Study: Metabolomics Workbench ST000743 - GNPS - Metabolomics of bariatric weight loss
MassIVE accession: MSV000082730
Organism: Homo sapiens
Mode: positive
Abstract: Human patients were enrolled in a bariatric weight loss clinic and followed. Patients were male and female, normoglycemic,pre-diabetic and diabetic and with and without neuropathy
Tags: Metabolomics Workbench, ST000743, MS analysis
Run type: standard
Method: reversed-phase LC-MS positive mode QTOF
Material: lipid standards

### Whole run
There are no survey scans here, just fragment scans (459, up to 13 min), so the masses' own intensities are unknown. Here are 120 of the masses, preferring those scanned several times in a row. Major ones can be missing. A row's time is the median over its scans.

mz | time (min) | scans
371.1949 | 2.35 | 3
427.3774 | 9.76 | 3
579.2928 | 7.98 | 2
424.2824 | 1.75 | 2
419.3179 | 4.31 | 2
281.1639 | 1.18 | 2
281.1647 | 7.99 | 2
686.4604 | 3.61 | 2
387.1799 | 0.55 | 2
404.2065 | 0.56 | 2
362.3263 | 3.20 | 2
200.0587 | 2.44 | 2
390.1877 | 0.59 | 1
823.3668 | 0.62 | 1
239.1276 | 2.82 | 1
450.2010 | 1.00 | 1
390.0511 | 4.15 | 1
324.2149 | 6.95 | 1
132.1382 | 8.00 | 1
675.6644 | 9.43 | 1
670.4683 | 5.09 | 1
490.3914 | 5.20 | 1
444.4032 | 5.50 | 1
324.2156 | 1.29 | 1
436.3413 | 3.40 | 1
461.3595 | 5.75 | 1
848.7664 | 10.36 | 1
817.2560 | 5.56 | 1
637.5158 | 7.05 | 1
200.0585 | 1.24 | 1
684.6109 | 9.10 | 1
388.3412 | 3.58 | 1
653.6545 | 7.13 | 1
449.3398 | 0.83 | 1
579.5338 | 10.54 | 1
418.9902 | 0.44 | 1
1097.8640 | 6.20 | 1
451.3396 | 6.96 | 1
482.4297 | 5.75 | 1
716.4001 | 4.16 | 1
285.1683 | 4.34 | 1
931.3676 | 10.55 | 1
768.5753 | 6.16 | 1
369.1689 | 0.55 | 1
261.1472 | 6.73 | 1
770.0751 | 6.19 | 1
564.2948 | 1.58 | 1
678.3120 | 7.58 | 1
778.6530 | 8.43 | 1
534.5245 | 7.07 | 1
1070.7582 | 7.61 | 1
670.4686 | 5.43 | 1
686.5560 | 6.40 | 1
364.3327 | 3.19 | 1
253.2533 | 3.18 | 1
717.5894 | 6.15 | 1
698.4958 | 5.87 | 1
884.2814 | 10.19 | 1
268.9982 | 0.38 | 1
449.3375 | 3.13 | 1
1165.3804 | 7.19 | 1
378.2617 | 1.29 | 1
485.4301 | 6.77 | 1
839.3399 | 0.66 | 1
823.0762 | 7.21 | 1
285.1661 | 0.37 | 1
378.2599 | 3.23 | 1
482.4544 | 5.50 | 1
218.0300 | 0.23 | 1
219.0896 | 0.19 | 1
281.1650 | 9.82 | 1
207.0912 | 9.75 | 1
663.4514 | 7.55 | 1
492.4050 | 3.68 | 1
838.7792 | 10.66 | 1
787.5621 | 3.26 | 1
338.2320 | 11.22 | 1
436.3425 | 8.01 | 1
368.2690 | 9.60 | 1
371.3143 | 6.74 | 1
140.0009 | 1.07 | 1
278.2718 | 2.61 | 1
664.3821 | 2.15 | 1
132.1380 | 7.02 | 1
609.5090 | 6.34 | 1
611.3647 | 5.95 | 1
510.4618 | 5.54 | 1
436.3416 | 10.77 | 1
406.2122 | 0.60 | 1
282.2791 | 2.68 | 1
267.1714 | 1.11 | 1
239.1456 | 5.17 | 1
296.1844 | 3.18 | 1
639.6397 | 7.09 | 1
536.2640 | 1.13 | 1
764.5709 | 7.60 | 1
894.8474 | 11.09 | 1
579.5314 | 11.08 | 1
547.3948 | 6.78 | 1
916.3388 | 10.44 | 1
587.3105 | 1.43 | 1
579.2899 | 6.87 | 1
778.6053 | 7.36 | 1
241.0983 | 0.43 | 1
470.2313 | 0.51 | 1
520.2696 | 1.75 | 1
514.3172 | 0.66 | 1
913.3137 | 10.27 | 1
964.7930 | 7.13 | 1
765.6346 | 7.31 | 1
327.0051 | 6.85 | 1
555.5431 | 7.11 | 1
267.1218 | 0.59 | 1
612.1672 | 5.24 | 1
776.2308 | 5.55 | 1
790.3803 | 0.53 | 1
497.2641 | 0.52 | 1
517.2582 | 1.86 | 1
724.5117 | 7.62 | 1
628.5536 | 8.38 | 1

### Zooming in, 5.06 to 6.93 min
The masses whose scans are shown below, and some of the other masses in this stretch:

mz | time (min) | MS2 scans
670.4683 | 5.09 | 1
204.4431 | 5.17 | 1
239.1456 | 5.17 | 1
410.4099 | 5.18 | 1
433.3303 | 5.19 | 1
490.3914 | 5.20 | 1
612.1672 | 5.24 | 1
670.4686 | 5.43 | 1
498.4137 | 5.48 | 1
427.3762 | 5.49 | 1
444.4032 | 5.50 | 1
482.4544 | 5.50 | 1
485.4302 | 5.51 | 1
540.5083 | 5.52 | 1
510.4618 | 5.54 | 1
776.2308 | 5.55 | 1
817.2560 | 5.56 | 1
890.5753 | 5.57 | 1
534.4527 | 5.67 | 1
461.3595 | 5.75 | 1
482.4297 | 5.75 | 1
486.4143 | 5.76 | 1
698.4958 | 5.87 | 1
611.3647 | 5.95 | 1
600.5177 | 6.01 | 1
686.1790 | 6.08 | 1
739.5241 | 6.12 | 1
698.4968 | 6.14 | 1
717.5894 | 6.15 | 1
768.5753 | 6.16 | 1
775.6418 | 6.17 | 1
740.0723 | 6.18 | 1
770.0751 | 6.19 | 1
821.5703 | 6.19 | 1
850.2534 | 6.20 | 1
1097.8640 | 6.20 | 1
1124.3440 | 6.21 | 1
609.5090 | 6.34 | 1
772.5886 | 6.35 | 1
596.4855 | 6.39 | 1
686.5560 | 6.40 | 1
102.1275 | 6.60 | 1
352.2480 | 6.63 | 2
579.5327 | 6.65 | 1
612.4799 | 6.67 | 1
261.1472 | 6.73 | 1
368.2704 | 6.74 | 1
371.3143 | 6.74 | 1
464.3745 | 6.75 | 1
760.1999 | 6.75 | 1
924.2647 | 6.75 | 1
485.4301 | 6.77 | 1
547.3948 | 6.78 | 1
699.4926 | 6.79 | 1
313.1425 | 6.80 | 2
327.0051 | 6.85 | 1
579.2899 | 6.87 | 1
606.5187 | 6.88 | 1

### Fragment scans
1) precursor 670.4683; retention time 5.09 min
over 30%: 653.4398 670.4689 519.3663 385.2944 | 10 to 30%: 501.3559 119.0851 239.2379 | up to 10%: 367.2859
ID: Tentative composition C40H64NO7+.
Fragment ions:
- 670.4689: C40H64NO7+ (precursor)
- 653.4398: C40H61O7+ (loss of NH3)
- 519.3663: C31H51O6+
- 501.3559: C31H49O5+
- 385.2944: C22H41O5+
- 239.2379: C16H31O+
- 119.0851: C9H11+

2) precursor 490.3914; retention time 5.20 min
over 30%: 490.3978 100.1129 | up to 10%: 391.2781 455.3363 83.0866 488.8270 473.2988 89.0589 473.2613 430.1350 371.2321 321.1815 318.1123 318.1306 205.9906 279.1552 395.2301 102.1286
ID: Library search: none. Tentative formulas, best first: C27H56NO4S+ 0.14; C30H52NO4+ 0.11. Fragments with one fitting formula: 100.1129 C6H14N+, 83.0866 C6H11+.

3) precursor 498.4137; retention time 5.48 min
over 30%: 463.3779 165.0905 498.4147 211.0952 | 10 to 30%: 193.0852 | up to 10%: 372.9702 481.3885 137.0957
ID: Ion formula C29H56NO5+; adduct and structure open.
Fragment ions:
- 498.4147: C29H56NO5+ (precursor)
- 463.3779: C29H51O4+ (loss of H2O + NH3)
- 211.0952: C11H15O4+
- 193.0852: C11H13O3+
- 165.0905: C10H13O2+

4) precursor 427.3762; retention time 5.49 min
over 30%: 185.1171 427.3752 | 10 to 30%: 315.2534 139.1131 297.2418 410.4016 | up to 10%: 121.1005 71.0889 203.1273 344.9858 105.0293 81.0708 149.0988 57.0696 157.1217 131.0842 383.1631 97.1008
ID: Likely formula C26H50O4 ([M+H]+, ion C26H51O4+). Class: Fatty Acyls.
Fragment ions:
- 427.3752: C26H51O4+ (precursor)
- 315.2534: C18H35O4+
- 297.2418: C18H33O3+
- 203.1273: C10H19O4+
- 185.1171: C10H17O3+
- 121.1005: C9H13+

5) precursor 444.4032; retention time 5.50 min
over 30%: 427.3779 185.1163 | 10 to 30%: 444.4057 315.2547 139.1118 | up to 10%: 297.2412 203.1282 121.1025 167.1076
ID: Comes out with scan 4, and together they fit one molecule, C26H50O4, as [M+H]+ there and [M+NH4]+ here. That would make the ion C26H54NO4+.
Fragment ions:
- 444.4057: C26H54NO4+ (precursor)
- 427.3779: C26H51O4+ (loss of NH3)
- 315.2547: C18H35O4+
- 203.1282: C10H19O4+
- 185.1163: C10H17O3+
- 139.1118: C9H15O+

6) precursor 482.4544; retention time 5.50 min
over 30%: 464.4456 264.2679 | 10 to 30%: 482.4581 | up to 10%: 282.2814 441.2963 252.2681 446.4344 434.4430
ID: The fragments point to ceramide: Cer 18:1;O2/12:0, C30H59NO3, [M+H]+.
Fragment ions:
- 482.4581: C30H60NO3+ (precursor)
- 464.4456: C30H58NO2+ (loss of H2O)
- 446.4344: C30H56NO+ (loss of 2 H2O)
- 264.2679: C18H34N+
- 252.2681: C17H34N+

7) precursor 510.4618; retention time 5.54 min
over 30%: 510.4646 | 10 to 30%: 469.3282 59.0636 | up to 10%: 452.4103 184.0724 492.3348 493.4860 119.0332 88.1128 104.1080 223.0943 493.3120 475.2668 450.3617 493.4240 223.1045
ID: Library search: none. No confident formula. Fragments with one fitting formula: 104.1080 C5H14NO+, 88.1128 C5H14N+.

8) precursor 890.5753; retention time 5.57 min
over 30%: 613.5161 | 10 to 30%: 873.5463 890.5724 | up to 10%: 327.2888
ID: Likely formula C46H81O13P ([M+NH4]+, ion C46H85NO13P+). Class: Glycerophospholipids.
Fragment ions:
- 890.5724: C46H85NO13P+ (precursor)
- 873.5463: C46H82O13P+ (loss of NH3)
- 613.5161: C40H69O4+
- 327.2888: C20H39O3+

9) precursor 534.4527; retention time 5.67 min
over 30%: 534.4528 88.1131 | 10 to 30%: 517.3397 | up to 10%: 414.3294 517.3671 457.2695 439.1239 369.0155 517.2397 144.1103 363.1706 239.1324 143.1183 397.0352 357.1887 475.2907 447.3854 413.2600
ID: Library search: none. No confident formula. Fragments with one fitting formula: 143.1183 C7H15N2O+, 88.1131 C5H14N+.

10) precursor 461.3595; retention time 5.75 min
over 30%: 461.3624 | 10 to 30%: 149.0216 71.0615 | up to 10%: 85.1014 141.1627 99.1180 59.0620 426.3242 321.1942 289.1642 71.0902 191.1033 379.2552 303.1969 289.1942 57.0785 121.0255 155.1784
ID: Tentative composition C29H49O4+.

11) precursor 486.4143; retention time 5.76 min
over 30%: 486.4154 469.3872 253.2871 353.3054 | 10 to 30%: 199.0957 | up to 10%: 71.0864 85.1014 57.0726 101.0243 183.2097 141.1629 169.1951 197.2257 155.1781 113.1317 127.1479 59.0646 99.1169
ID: Likely formula C28H52O5 ([M+NH4]+, ion C28H56NO5+).
Fragment ions:
- 486.4154: C28H56NO5+ (precursor)
- 469.3872: C28H53O5+ (loss of NH3)
- 353.3054: C22H41O3+
- 253.2871: C18H37+
- 199.0957: C10H15O4+
- 183.2097: C13H27+
- 169.1951: C12H25+
- 141.1629: C10H21+
- 101.0243: C4H5O3+
- 85.1014: C6H13+
- 71.0864: C5H11+

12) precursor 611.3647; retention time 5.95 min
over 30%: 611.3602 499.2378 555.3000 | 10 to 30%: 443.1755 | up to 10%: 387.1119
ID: Tentative composition C40H52O3P+. Class: Benzene and substituted derivatives.
Fragment ions:
- 611.3602: C40H52O3P+ (precursor)
- 555.3000: C36H44O3P+ (loss of C4H8)
- 499.2378: C32H36O3P+
- 443.1755: C28H28O3P+
- 387.1119: C24H20O3P+
Structure candidates for C40H51O3P [M+H]+, most likely first:
- CC(C)(C)c1ccc(OP(Oc2ccc(-c3ccccc3)cc2)Oc2ccc(C(C)(C)C)cc2C(C)(C)C)c(C(C)(C)C)c1 (in silico) (0.10)
- something else (0.90)

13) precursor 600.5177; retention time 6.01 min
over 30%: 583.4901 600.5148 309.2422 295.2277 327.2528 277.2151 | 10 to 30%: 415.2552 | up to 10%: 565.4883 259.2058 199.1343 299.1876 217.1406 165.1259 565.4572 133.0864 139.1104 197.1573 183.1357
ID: Likely formula C35H66O6 ([M+NH4]+, ion C35H70NO6+).
Fragment ions:
- 600.5148: C35H70NO6+ (precursor)
- 583.4901: C35H67O6+ (loss of NH3)
- 327.2528: C19H35O4+
- 309.2422: C19H33O3+
- 295.2277: C18H31O3+
- 277.2151: C18H29O2+

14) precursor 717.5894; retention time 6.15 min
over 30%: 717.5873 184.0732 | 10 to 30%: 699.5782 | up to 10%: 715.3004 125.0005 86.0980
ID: Level 3: SM 35:1;O2 | C40H81N2O6P | [M+H]+.
Fragment ions:
- 717.5873: C40H82N2O6P+ (precursor)
- 699.5782: C40H80N2O5P+ (loss of H2O)
- 184.0732: C5H15NO4P+
- 125.0005: C2H6O4P+

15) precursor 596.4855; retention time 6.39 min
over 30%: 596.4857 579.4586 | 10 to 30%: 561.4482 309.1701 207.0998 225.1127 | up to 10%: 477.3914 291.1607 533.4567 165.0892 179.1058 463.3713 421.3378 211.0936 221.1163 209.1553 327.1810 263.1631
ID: Tentative composition C35H66NO6+.
Fragment ions:
- 596.4857: C35H66NO6+ (precursor)
- 579.4586: C35H63O6+ (loss of NH3)
- 561.4482: C35H61O5+ (loss of H2O + NH3)
- 533.4567: C34H61O4+ (loss of CH5NO2)
- 477.3914: C30H53O4+
- 309.1701: C17H25O5+
- 225.1127: C12H17O4+
- 221.1163: C13H17O3+
- 207.0998: C12H15O3+
- 179.1058: C11H15O2+

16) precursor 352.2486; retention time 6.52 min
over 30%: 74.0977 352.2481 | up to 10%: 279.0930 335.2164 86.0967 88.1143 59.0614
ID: Ion formula C20H34NO4+; adduct and structure open. A better scan would help confirm this.

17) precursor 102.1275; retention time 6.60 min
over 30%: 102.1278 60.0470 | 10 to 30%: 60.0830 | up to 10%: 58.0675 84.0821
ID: Tentative composition C6H16N+.

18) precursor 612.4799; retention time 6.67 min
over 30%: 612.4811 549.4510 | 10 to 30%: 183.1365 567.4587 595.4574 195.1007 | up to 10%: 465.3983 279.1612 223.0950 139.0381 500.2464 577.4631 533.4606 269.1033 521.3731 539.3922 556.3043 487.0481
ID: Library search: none. Tentative formulas, best first: C35H66NO7+ 0.44. Precursor loses CH3NO to 567.4587.

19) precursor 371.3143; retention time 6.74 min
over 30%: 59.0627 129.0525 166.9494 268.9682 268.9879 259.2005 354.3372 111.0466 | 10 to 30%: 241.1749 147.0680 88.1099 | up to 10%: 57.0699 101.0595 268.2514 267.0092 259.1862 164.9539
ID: Tentative composition C22H43O4+.

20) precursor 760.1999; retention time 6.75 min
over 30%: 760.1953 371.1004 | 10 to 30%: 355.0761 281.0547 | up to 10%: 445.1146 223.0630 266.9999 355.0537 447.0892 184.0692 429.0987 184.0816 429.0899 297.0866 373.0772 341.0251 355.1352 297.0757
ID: Reads as siloxane background ion.

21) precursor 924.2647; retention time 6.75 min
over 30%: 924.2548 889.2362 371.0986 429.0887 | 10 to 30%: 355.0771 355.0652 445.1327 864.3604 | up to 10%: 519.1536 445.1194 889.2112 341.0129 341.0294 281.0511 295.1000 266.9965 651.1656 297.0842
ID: Reads as siloxane background ion.

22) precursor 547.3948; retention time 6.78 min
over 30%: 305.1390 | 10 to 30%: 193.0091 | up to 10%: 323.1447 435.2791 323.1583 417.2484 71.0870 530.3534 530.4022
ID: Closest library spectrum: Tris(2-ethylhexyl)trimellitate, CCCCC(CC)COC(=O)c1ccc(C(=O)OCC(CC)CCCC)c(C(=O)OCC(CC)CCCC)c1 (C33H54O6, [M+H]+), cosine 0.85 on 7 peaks; too weak to name it. No confident formula.

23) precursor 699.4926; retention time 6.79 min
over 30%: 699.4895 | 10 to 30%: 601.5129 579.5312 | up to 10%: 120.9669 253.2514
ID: Likely formula C37H73O8P ([M+Na]+, ion C37H73NaO8P+). Class: Glycerophospholipids.
Fragment ions:
- 699.4895: C37H73NaO8P+ (precursor)
- 601.5129: C37H70NaO4+ (loss of H3PO4)
- 579.5312: C35H72NaO4+

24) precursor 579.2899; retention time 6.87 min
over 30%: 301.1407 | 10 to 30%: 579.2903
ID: Tentative composition C32H44NaO8+. A better scan would help confirm this.

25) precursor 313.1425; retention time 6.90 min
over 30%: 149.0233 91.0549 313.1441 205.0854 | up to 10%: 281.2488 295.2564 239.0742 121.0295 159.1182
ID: [M+H]+ of C19H20O4; probably Benzyl butyl phthalate, CCCCOC(=O)c1ccccc1C(=O)OCc1ccccc1 or a near isomer. Class: Benzene and substituted derivatives.
Fragment ions:
- 313.1441: C19H21O4+ (precursor)
- 205.0854: C12H13O3+
- 149.0233: C8H5O3+
- 91.0549: C7H7+
Structure candidates for C19H20O4 [M+H]+, most likely first:
- Benzyl butyl phthalate, CCCCOC(=O)c1ccccc1C(=O)OCc1ccccc1 (0.45)
- something else (0.55)

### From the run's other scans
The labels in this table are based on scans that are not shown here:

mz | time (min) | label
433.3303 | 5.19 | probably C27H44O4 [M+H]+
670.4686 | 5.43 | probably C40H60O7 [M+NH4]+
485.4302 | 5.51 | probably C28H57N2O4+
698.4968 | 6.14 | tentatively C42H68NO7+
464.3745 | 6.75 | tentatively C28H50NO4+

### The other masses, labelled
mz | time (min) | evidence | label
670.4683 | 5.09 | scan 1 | tentatively C40H64NO7+
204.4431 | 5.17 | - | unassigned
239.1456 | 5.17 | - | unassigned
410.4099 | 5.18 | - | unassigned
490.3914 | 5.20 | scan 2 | unassigned
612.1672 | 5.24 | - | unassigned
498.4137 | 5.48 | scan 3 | C29H56NO5+
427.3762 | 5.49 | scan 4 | probably C26H50O4 [M+H]+
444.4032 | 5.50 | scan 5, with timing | probably [M+NH4]+ of the molecule that gives 427.3762 (C26H50O4)
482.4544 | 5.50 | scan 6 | Cer 18:1;O2/12:0, C30H59NO3 [M+H]+
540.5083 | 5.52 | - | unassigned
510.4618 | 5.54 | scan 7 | unassigned
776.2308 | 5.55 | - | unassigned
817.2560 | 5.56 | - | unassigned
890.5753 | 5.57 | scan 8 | probably C46H81O13P [M+NH4]+
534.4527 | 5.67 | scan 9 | unassigned
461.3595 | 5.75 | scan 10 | tentatively C29H49O4+
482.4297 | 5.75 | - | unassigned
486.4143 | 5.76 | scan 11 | probably C28H52O5 [M+NH4]+
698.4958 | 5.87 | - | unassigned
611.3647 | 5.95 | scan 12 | tentatively C40H52O3P+
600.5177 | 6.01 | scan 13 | probably C35H66O6 [M+NH4]+
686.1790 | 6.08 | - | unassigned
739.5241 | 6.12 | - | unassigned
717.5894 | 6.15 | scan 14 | SM 35:1;O2, C40H81N2O6P [M+H]+
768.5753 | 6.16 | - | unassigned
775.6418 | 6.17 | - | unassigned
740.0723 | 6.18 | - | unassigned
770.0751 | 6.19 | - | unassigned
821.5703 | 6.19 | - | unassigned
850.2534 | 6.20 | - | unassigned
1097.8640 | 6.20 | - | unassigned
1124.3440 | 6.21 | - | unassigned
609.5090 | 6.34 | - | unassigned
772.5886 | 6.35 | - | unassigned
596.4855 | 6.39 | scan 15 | tentatively C35H66NO6+
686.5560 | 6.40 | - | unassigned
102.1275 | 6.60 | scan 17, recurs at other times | tentatively C6H16N+ (perhaps background, or a peak's tail)
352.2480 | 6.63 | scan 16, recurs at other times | probably C20H34NO4+ (perhaps background, or a peak's tail)
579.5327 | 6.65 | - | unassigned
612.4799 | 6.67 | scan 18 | unassigned
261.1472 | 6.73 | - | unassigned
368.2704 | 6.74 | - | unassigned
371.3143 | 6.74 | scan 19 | tentatively C22H43O4+
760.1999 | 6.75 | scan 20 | probably a siloxane background ion
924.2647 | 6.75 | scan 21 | probably a siloxane background ion
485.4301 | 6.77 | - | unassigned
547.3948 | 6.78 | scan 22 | unassigned
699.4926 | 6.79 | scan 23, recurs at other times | probably C37H73O8P [M+Na]+ (perhaps background, or a peak's tail)
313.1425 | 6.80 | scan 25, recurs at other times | likely Benzyl butyl phthalate or an isomer, C19H20O4 [M+H]+, usually a lab contaminant (perhaps background, or a peak's tail)
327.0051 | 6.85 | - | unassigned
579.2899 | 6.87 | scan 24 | tentatively C32H44NaO8+
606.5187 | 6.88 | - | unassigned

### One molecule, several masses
- At 5.49 min, 2 masses probably come from one molecule, C26H50O4: 427.3762 [M+H]+ and 444.4032 [M+NH4]+.